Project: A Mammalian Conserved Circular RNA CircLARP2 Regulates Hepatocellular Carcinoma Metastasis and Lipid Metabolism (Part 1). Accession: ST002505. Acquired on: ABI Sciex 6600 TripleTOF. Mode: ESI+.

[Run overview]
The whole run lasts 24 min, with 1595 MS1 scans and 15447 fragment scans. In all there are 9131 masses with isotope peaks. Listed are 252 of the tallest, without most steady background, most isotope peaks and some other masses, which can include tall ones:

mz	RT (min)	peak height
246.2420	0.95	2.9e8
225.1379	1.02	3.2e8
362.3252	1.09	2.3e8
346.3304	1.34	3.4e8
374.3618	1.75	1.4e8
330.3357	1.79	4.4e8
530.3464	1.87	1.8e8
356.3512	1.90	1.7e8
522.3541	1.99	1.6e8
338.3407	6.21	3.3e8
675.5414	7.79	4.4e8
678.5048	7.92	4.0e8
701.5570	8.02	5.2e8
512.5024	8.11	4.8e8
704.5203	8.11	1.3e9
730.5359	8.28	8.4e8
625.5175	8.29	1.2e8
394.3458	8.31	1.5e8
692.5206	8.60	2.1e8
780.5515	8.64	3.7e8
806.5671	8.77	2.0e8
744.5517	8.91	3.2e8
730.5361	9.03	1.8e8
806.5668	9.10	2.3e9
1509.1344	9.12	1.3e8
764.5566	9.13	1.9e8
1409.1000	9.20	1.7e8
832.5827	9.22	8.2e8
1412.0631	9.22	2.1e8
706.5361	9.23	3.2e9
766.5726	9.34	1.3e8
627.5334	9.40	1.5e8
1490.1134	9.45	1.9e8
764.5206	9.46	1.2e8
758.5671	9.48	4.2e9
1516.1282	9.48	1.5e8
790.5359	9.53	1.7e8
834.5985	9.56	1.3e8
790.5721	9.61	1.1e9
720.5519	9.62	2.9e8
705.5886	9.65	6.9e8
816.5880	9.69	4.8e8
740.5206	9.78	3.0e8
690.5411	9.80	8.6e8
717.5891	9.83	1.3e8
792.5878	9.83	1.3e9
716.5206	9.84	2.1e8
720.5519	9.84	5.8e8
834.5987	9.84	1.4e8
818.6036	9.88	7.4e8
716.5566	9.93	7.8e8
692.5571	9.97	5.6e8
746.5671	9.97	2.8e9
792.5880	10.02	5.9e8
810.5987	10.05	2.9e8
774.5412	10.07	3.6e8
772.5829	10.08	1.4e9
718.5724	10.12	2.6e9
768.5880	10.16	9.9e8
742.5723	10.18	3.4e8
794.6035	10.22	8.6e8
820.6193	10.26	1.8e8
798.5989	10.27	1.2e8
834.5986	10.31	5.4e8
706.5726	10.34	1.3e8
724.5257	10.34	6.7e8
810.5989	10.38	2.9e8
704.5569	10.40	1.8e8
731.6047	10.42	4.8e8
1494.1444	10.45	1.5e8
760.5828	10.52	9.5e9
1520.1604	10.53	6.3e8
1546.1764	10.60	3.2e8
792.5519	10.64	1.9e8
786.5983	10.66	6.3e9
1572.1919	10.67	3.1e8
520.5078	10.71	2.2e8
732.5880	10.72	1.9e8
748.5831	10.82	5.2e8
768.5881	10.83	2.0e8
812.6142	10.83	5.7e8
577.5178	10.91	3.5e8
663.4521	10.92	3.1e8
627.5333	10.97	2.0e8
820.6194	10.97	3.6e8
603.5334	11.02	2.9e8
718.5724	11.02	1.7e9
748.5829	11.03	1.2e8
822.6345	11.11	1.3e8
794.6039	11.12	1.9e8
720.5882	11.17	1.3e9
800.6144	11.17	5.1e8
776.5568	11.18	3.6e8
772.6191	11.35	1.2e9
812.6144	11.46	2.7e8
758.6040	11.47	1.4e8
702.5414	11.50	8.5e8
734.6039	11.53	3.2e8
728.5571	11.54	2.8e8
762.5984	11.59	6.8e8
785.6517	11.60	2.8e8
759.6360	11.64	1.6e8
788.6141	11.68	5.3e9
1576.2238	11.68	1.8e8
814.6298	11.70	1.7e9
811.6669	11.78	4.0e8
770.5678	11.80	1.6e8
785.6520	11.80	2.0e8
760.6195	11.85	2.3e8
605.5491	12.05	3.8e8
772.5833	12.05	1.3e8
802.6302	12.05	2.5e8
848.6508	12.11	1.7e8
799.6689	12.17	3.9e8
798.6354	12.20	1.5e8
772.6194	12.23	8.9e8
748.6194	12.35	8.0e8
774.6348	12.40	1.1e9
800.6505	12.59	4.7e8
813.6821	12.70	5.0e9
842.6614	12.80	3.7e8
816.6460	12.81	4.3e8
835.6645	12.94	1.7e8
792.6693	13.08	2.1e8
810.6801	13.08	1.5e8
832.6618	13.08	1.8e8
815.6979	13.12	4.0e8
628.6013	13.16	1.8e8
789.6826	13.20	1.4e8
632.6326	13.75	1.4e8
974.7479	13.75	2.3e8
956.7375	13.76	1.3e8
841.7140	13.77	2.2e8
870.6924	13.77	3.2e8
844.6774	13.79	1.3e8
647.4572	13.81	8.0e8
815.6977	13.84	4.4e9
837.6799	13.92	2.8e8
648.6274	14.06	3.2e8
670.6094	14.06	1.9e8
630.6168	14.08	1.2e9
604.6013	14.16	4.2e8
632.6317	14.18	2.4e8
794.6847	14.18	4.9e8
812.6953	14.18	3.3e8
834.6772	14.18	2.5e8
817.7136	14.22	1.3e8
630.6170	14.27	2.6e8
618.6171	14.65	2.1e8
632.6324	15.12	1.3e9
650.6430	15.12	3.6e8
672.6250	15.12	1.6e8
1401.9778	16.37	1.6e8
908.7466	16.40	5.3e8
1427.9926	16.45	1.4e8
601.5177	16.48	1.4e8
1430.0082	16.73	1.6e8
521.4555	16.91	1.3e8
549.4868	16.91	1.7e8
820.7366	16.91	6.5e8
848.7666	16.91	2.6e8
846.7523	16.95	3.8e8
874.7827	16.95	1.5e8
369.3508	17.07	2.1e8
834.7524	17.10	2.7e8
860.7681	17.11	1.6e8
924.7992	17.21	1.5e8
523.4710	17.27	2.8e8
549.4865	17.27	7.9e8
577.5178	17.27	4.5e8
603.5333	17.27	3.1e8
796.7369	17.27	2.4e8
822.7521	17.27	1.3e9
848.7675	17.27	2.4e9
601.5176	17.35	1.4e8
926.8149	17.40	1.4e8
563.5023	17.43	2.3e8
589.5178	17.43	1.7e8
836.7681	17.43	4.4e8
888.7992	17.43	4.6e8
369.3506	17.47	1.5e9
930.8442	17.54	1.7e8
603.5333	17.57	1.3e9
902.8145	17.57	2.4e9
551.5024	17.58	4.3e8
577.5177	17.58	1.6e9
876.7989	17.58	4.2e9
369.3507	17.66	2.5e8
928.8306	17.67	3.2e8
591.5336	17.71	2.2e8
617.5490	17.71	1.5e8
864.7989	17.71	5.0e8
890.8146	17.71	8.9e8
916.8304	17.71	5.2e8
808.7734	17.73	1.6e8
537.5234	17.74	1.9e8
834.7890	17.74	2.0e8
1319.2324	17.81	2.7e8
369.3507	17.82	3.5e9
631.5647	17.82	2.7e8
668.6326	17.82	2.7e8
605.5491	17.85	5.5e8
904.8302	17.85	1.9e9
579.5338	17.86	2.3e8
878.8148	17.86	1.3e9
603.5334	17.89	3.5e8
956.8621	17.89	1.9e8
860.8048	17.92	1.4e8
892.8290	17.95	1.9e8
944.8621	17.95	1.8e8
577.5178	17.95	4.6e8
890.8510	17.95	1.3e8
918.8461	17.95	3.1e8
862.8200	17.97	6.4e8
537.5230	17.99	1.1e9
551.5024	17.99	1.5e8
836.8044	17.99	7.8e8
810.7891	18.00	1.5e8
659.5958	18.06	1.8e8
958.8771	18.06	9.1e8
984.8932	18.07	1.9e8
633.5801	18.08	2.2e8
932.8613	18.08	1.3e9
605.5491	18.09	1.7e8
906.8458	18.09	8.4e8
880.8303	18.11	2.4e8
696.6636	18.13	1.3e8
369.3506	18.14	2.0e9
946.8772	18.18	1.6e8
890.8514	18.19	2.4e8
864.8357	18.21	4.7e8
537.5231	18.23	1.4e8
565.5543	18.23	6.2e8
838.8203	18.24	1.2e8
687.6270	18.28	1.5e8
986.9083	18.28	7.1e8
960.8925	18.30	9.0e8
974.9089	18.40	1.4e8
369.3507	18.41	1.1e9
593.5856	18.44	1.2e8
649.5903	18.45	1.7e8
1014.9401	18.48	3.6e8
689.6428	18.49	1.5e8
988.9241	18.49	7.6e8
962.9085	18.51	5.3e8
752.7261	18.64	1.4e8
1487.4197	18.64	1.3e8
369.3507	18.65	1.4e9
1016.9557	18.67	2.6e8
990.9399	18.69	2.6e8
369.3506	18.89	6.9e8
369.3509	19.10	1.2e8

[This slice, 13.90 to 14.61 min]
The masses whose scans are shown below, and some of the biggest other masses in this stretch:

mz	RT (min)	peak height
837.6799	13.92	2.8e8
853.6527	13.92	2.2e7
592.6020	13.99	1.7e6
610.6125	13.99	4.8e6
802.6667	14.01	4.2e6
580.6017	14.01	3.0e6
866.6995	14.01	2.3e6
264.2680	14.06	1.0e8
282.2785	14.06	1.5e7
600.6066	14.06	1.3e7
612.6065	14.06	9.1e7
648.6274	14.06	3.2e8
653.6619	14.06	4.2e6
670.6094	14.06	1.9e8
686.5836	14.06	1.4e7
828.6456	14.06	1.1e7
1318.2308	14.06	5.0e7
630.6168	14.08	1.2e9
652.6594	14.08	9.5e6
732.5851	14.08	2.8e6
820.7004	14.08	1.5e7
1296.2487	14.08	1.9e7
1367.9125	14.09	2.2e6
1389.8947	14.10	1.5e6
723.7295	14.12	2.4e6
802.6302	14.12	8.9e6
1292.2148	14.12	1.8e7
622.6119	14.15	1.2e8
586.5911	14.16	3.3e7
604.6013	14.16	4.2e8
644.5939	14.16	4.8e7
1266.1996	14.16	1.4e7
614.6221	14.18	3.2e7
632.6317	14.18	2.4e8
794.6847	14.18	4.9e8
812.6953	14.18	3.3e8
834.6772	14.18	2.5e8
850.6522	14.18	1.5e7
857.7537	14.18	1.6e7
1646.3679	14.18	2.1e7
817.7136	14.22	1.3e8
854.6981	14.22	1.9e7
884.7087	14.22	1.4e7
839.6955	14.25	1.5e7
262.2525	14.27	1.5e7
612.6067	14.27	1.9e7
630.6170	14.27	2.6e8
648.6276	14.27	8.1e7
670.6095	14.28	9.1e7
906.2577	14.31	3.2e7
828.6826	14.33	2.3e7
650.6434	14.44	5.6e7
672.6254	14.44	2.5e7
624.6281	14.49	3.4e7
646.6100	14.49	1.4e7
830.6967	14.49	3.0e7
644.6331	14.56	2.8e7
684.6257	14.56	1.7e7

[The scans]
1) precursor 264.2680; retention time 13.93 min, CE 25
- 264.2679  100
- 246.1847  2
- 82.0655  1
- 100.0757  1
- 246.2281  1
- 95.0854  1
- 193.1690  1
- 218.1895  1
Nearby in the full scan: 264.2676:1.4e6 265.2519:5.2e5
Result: Ion formula C18H34N+; adduct and structure open. This scan alone may not settle the call.

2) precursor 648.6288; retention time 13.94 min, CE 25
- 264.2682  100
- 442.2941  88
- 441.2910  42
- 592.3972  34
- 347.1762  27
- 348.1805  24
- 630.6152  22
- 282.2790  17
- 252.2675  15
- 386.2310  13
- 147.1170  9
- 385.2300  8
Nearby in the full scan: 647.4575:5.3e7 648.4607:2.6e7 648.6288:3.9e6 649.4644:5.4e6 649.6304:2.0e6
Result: Likely formula C42H81NO3 ([M+H]+, ion C42H82NO3+). The spectrum may be mixed.

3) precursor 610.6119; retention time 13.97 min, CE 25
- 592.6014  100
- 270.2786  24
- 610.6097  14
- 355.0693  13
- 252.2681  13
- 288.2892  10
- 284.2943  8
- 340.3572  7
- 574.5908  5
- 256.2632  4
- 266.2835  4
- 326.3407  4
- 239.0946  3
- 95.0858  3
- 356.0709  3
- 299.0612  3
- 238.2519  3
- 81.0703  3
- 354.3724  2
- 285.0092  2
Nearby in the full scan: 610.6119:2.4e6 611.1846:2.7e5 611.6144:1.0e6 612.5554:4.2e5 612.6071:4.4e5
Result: Likely formula C39H79NO3 ([M+H]+, ion C39H80NO3+). Confidence 0.96. Likely class: Sphingolipids.
Annotated peaks: 610.6097 C39H80NO3+ precursor; 592.6014 C39H78NO2+ (H2O lost); 574.5908 C39H76NO+ (2 H2O lost); 340.3572 C22H46NO+; 288.2892 C17H38NO2+; 284.2943 C18H38NO+; 270.2786 C17H36NO+; 266.2835 C18H36N+; 256.2632 C16H34NO+; 252.2681 C17H34N+

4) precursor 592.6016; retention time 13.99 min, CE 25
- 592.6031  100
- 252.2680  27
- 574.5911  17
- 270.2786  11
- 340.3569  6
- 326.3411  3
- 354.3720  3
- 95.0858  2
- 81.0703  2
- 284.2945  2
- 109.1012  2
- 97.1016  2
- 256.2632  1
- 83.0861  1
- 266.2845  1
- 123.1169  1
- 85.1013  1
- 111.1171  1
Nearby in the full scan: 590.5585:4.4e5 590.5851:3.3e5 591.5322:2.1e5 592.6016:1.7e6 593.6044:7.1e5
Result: Comes out with scan 3, and the two masses fit one molecule, C39H79NO3, as [M+H]+ there and [M+H-H2O]+ here. So this ion is probably C39H78NO2+.
Annotated peaks: 592.6031 C39H78NO2+ precursor; 574.5911 C39H76NO+ (H2O lost); 340.3569 C22H46NO+; 326.3411 C21H44NO+; 284.2945 C18H38NO+; 270.2786 C17H36NO+; 266.2845 C18H36N+; 256.2632 C16H34NO+; 252.2680 C17H34N+; 123.1169 C9H15+; 109.1012 C8H13+; 97.1016 C7H13+; 95.0858 C7H11+; 83.0861 C6H11+; 81.0703 C6H9+

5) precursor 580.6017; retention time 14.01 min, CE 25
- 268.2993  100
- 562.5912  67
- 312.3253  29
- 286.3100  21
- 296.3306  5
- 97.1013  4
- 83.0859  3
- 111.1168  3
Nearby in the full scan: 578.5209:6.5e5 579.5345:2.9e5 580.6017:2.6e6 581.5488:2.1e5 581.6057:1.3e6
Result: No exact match. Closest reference: Cer 38:0;O2 ([M+H]+ 596.5976), shifted by -15.9949 (-O). Likely C38H77NO2, observed as [M+H]+. Probably one oxygen fewer (a deoxy form); the site is not known. The link is tentative.
Annotated peaks: 562.5912 C38H76NO+ (H2O lost); 312.3253 C20H42NO+; 296.3306 C20H42N+; 286.3100 C18H40NO+; 268.2993 C18H38N+; 111.1168 C8H15+; 97.1013 C7H13+

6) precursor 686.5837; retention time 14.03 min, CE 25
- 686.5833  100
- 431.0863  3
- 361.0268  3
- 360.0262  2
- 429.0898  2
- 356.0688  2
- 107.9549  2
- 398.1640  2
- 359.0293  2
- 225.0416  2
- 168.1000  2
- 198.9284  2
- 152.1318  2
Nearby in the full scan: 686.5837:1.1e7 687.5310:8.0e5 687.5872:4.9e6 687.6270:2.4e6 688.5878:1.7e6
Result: Elutes with scan 2, and the two masses fit one molecule, C42H81NO3, as [M+H]+ there and [M+K]+ here. That would make the ion C42H81KNO3+.

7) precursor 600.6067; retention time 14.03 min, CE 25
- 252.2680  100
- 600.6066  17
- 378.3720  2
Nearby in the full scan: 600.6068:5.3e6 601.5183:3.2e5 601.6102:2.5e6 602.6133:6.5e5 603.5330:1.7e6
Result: Formula only (level 4): ion C41H78NO+; adduct uncertain.
Annotated peaks: 600.6066 C41H78NO+ precursor; 252.2680 C17H34N+

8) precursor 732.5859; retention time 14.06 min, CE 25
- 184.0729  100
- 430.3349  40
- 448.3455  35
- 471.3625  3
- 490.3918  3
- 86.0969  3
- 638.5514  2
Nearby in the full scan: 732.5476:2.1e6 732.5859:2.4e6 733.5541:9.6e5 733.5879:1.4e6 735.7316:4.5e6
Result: Level 3: PC O-33:1 | C41H82NO7P | [M+H]+.
Annotated peaks: 184.0729 C5H15NO4P+

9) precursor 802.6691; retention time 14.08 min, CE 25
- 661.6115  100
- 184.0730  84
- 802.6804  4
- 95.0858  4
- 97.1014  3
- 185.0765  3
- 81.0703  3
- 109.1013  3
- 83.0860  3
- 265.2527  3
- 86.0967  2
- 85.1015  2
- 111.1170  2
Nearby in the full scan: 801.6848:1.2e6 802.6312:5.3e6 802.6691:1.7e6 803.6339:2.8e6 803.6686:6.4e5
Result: Probably PC O-38:1, C46H92NO7P, as [M+H]+. Confidence 0.78. The spectrum may be mixed.
Annotated peaks: 661.6115 C43H81O4+; 184.0730 C5H15NO4P+; 95.0858 C7H11+

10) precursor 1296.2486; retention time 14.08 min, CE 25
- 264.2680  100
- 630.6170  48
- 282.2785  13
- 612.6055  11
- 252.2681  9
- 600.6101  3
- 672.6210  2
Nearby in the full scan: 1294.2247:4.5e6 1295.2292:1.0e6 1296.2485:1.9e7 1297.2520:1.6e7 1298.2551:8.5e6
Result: Appears at about the same time as scan 2, and the two masses fit one molecule, C42H81NO3, as [M+H]+ there and [2M+H]+ here. So this ion is probably C84H163N2O6+.
Annotated peaks: 282.2785 C18H36NO+; 264.2680 C18H34N+; 252.2681 C17H34N+

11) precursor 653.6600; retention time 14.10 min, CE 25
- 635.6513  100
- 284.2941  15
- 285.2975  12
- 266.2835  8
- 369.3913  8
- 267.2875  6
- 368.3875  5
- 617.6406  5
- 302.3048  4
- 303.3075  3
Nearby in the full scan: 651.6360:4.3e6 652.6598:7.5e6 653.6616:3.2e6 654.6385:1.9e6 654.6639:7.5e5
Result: Ion formula C42H86NO3+; adduct and structure open. What was isolated is the M+1 isotope of that ion.

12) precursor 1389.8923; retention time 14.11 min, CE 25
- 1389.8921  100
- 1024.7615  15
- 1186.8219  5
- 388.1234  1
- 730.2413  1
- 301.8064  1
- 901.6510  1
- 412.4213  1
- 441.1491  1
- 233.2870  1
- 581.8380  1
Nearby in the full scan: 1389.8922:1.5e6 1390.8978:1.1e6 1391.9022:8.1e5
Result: Tentatively CCCCCCCCCCCCCC=CC(O)C(COC1OC(CO)C(OC2OC(CO)C(OC3OC(CO)C(OC4OC(CO)C(O)C(O)C4O)C(O)C3NC(C)=O)C(O)C2O)C(O)C1O)NC(=O)CCCCCCCCCCCCCCCCCCCCCCCCC or a related isomer (C70H130N2O23, [M+Na]+). Confidence 0.52. Likely class: Sphingolipids. Another ion of the same compound would help confirm this.
Annotated peaks: 1389.8921 C70H130N2NaO23+ precursor; 1024.7615 C56H107NNaO13+; 388.1234 C16H22NO10+

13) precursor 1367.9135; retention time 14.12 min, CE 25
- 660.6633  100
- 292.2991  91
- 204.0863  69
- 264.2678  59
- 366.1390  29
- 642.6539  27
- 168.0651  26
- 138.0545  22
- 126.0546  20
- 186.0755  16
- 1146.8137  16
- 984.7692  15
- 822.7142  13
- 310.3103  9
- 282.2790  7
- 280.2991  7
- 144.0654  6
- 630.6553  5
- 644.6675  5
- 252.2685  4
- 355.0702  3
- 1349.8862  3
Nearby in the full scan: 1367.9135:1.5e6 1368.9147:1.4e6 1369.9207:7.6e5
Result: Appears at about the same time as scan 12, and the two masses fit one molecule, C70H130N2O23, as [M+Na]+ there and [M+H]+ here. That would make the ion C70H131N2O23+.
Annotated peaks: 1146.8137 C61H114N2O17+•; 366.1390 C14H24NO10+; 310.3103 C20H40NO+; 292.2991 C20H38N+; 282.2790 C18H36NO+; 280.2991 C19H38N+; 264.2678 C18H34N+; 204.0863 C8H14NO5+; 186.0755 C8H12NO4+; 168.0651 C8H10NO3+; 144.0654 C6H10NO3+; 138.0545 C7H8NO2+; 126.0546 C6H8NO2+

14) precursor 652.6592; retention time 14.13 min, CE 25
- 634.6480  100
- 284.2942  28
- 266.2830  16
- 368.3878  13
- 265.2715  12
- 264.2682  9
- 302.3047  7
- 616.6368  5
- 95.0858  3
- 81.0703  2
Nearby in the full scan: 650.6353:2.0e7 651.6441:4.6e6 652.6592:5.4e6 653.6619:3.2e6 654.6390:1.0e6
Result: Likely formula C42H85NO3 ([M+H]+, ion C42H86NO3+). Confidence 0.97. Likely class: Sphingolipids.
Annotated peaks: 634.6480 C42H84NO2+ (H2O lost); 368.3878 C24H50NO+; 302.3047 C18H40NO2+; 284.2942 C18H38NO+; 264.2682 C18H34N+

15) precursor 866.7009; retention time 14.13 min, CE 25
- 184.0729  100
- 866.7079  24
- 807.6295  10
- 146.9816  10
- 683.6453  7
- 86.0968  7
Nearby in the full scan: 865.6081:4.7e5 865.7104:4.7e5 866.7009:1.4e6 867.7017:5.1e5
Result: Neutral losses: C3H9N to 807.6295. Low-mass fragments fit 86.0968 C5H12N+.

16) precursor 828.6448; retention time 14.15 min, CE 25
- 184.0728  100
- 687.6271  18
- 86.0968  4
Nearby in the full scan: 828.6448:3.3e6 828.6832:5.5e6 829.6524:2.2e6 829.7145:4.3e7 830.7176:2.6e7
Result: Ion formula C47H91NO8P+; adduct and structure open. Confidence 0.98. Likely class: Glycerophospholipids.
Annotated peaks: 687.6271 C45H83O4+ (C2H8NO4P lost); 184.0728 C5H15NO4P+

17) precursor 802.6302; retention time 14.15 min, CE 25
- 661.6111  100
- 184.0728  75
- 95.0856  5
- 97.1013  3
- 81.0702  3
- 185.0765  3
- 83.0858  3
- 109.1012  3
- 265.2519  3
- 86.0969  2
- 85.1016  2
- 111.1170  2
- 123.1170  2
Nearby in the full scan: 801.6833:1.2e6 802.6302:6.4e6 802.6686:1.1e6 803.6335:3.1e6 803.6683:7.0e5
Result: Ion formula C45H89NO8P+; adduct and structure open.

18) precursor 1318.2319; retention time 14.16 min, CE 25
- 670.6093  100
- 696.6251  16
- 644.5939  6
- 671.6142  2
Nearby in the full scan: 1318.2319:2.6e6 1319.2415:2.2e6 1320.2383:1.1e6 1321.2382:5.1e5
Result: This mass peaks at the same time as that of scan 2, and together they fit one molecule, C42H81NO3, as [M+H]+ there and [2M+Na]+ here. That would make the ion C84H162N2NaO6+.

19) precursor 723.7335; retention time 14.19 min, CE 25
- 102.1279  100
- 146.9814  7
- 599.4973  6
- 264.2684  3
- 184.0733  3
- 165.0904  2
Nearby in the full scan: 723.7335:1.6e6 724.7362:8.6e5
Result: Low-mass fragments fit 102.1279 C6H16N+. Candidate ion formulas, none certain: C46H95N2O3+ 0.33.

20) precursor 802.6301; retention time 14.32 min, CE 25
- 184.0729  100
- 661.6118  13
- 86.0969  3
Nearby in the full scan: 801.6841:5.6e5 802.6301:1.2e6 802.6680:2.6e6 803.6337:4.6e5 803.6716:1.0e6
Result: Ion formula C45H89NO8P+; adduct and structure open. Confidence 0.99. Likely class: Glycerophospholipids.
Annotated peaks: 661.6118 C43H81O4+ (C2H8NO4P lost); 184.0729 C5H15NO4P+

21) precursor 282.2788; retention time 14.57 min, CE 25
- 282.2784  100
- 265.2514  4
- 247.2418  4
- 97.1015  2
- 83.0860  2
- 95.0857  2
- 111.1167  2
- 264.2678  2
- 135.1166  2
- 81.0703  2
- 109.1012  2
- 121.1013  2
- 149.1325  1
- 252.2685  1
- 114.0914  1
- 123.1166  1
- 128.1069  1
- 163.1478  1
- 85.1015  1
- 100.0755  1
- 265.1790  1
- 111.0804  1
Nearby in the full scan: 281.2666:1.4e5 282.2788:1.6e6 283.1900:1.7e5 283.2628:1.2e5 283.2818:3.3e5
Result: Ion formula C18H36NO+; adduct and structure open. Confidence 1.00. Likely class: Fatty Acyls. Possibly formed in the source.
Annotated peaks: 282.2784 C18H36NO+ precursor; 264.2678 C18H34N+ (H2O lost); 252.2685 C17H34N+ (CH2O lost); 247.2418 C18H31+ (H2O + NH3 lost); 149.1325 C11H17+; 135.1166 C10H15+; 128.1069 C7H14NO+ (C11H22 lost); 123.1166 C9H15+ (C9H21NO lost); 121.1013 C9H13+; 114.0914 C6H12NO+ (C12H24 lost); 111.1167 C8H15+ (C10H21NO lost); 111.0804 C7H11O+ (C11H25N lost); 109.1012 C8H13+ (C10H23NO lost); 100.0755 C5H10NO+ (C13H26 lost); 97.1015 C7H13+ (C11H23NO lost); 95.0857 C7H11+ (C11H25NO lost); 85.1015 C6H13+ (C12H23NO lost); 83.0860 C6H11+ (C12H25NO lost); 81.0703 C6H9+

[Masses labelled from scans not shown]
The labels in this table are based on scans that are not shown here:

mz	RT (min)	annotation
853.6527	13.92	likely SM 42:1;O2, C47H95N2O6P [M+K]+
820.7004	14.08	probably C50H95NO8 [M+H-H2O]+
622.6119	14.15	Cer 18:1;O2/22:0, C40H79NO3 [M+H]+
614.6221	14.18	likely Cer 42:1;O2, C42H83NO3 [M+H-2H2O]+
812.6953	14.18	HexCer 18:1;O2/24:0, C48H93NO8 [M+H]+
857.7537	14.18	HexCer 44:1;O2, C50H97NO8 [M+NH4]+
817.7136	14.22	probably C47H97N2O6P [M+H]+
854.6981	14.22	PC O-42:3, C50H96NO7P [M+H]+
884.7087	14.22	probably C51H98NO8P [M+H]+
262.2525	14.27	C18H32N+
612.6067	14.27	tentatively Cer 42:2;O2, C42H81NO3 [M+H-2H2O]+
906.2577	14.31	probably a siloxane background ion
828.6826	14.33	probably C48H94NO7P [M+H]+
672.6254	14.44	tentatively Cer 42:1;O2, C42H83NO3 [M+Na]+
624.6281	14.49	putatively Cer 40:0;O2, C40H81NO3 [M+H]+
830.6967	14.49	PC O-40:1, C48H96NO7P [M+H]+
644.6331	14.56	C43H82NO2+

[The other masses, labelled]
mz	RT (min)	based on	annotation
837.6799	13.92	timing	probably [M+Na]+ of the molecule that gives 853.6527 (likely SM 42:1;O2)
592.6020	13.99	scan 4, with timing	probably [M+H-H2O]+ of the molecule that gives 610.6125 (C39H79NO3)
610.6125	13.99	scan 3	probably C39H79NO3 [M+H]+
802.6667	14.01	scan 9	likely PC O-38:1, C46H92NO7P [M+H]+ (the spectrum may be mixed)
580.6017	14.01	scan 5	probably C38H77NO2 [M+H]+
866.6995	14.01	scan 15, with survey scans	probably an isotope peak of 864.7004
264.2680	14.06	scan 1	probably C18H34N+
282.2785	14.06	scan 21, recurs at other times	C18H36NO+ (perhaps background, or a peak's tail)
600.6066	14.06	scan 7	C41H78NO+
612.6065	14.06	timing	probably [M+H-2H2O]+ of the molecule that gives 648.6274 (C42H81NO3)
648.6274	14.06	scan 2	probably C42H81NO3 [M+H]+ (the spectrum may be mixed)
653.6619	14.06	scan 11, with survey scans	probably an isotope peak of 652.6594
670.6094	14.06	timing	probably [M+Na]+ of the molecule that gives 648.6274 (C42H81NO3)
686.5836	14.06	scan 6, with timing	probably [M+K]+ of the molecule that gives 648.6274 (C42H81NO3)
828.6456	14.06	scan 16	C47H91NO8P+
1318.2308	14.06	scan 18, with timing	probably [2M+Na]+ of the molecule that gives 648.6274 (C42H81NO3)
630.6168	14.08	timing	probably [M+H-H2O]+ of the molecule that gives 648.6274 (C42H81NO3)
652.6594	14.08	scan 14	probably C42H85NO3 [M+H]+
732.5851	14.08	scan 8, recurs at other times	PC O-33:1, C41H82NO7P [M+H]+ (perhaps background, or a peak's tail)
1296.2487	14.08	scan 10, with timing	probably [2M+H]+ of the molecule that gives 648.6274 (C42H81NO3)
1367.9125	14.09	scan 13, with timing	probably [M+H]+ of the molecule that gives 1389.8947 (C70H130N2O23)
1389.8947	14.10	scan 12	tentatively CCCCCCCCCCCCCC=CC(O)C(COC1OC(CO)C(OC2OC(CO)C(OC3OC(CO)C(OC4OC(CO)C(O)C(O)C4O)C(O)C3NC(C)=O)C(O)C2O)C(O)C1O)NC(=O)CCCCCCCCCCCCCCCCCCCCCCCCC or an isomer, C70H130N2O23 [M+Na]+
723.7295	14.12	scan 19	not assigned
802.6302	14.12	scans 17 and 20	probably C45H89NO8P+
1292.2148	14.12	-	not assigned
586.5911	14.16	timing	probably [M+H-2H2O]+ of the molecule that gives 622.6119 (Cer 18:1;O2/22:0)
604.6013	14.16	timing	probably [M+H-H2O]+ of the molecule that gives 622.6119 (Cer 18:1;O2/22:0)
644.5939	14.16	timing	probably [M+Na]+ of the molecule that gives 622.6119 (Cer 18:1;O2/22:0)
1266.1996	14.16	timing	probably [2M+Na]+ of the molecule that gives 622.6119 (Cer 18:1;O2/22:0)
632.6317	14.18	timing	probably [M+H-H2O]+ of the molecule that gives 614.6221 (likely Cer 42:1;O2)
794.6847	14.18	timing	probably [M+H-H2O]+ of the molecule that gives 812.6953 (HexCer 18:1;O2/24:0)
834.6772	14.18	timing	probably [M+Na]+ of the molecule that gives 812.6953 (HexCer 18:1;O2/24:0)
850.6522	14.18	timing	probably [M+K]+ of the molecule that gives 812.6953 (HexCer 18:1;O2/24:0)
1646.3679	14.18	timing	probably [2M+Na]+ of the molecule that gives 812.6953 (HexCer 18:1;O2/24:0)
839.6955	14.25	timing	probably [M+Na]+ of the molecule that gives 817.7136 (C47H97N2O6P)
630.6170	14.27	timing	probably [M+H-H2O]+ of the molecule that gives 612.6067 (tentatively Cer 42:2;O2)
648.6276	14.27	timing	probably [M+H]+ of the molecule that gives 612.6067 (tentatively Cer 42:2;O2)
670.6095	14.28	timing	probably [M+Na]+ of the molecule that gives 612.6067 (tentatively Cer 42:2;O2)
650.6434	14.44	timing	probably [M+H]+ of the molecule that gives 672.6254 (tentatively Cer 42:1;O2)
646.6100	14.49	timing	probably [M+Na]+ of the molecule that gives 624.6281 (putatively Cer 40:0;O2)
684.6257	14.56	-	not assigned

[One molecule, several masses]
- At 13.92 min, 2 masses probably come from one molecule, likely SM 42:1;O2 (C47H95N2O6P): 853.6527 [M+K]+ and 837.6799 [M+Na]+.
- At 13.99 min, 2 masses probably come from one molecule, C39H79NO3: 610.6125 [M+H]+ and 592.6020 [M+H-H2O]+.
- At 14.06 min, 7 masses probably come from one molecule, C42H81NO3: 648.6274 [M+H]+, 670.6094 [M+Na]+, 686.5836 [M+K]+, 630.6168 [M+H-H2O]+, 612.6065 [M+H-2H2O]+, 1296.2487 [2M+H]+ and 1318.2308 [2M+Na]+.
- At 14.10 min, 2 masses probably come from one molecule, tentatively CCCCCCCCCCCCCC=CC(O)C(COC1OC(CO)C(OC2OC(CO)C(OC3OC(CO)C(OC4OC(CO)C(O)C(O)C4O)C(O)C3NC(C)=O)C(O)C2O)C(O)C1O)NC(=O)CCCCCCCCCCCCCCCCCCCCCCCCC or an isomer (C70H130N2O23): 1389.8947 [M+Na]+ and 1367.9125 [M+H]+.
- At 14.15 min, 5 masses probably come from one molecule, Cer 18:1;O2/22:0 (C40H79NO3): 622.6119 [M+H]+, 644.5939 [M+Na]+, 604.6013 [M+H-H2O]+, 586.5911 [M+H-2H2O]+ and 1266.1996 [2M+Na]+.
- At 14.18 min, 5 masses probably come from one molecule, HexCer 18:1;O2/24:0 (C48H93NO8): 812.6953 [M+H]+, 834.6772 [M+Na]+, 850.6522 [M+K]+, 794.6847 [M+H-H2O]+ and 1646.3679 [2M+Na]+.
- At 14.18 min, 2 masses probably come from one molecule, likely Cer 42:1;O2 (C42H83NO3): 614.6221 [M+H-2H2O]+ and 632.6317 [M+H-H2O]+.
- At 14.22 min, 2 masses probably come from one molecule, C47H97N2O6P: 817.7136 [M+H]+ and 839.6955 [M+Na]+.
- At 14.27 min, 4 masses probably come from one molecule, tentatively Cer 42:2;O2 (C42H81NO3): 612.6067 [M+H-2H2O]+, 648.6276 [M+H]+, 670.6095 [M+Na]+ and 630.6170 [M+H-H2O]+.
- At 14.44 min, 2 masses probably come from one molecule, tentatively Cer 42:1;O2 (C42H83NO3): 672.6254 [M+Na]+ and 650.6434 [M+H]+.
- At 14.49 min, 2 masses probably come from one molecule, putatively Cer 40:0;O2 (C40H81NO3): 624.6281 [M+H]+ and 646.6100 [M+Na]+.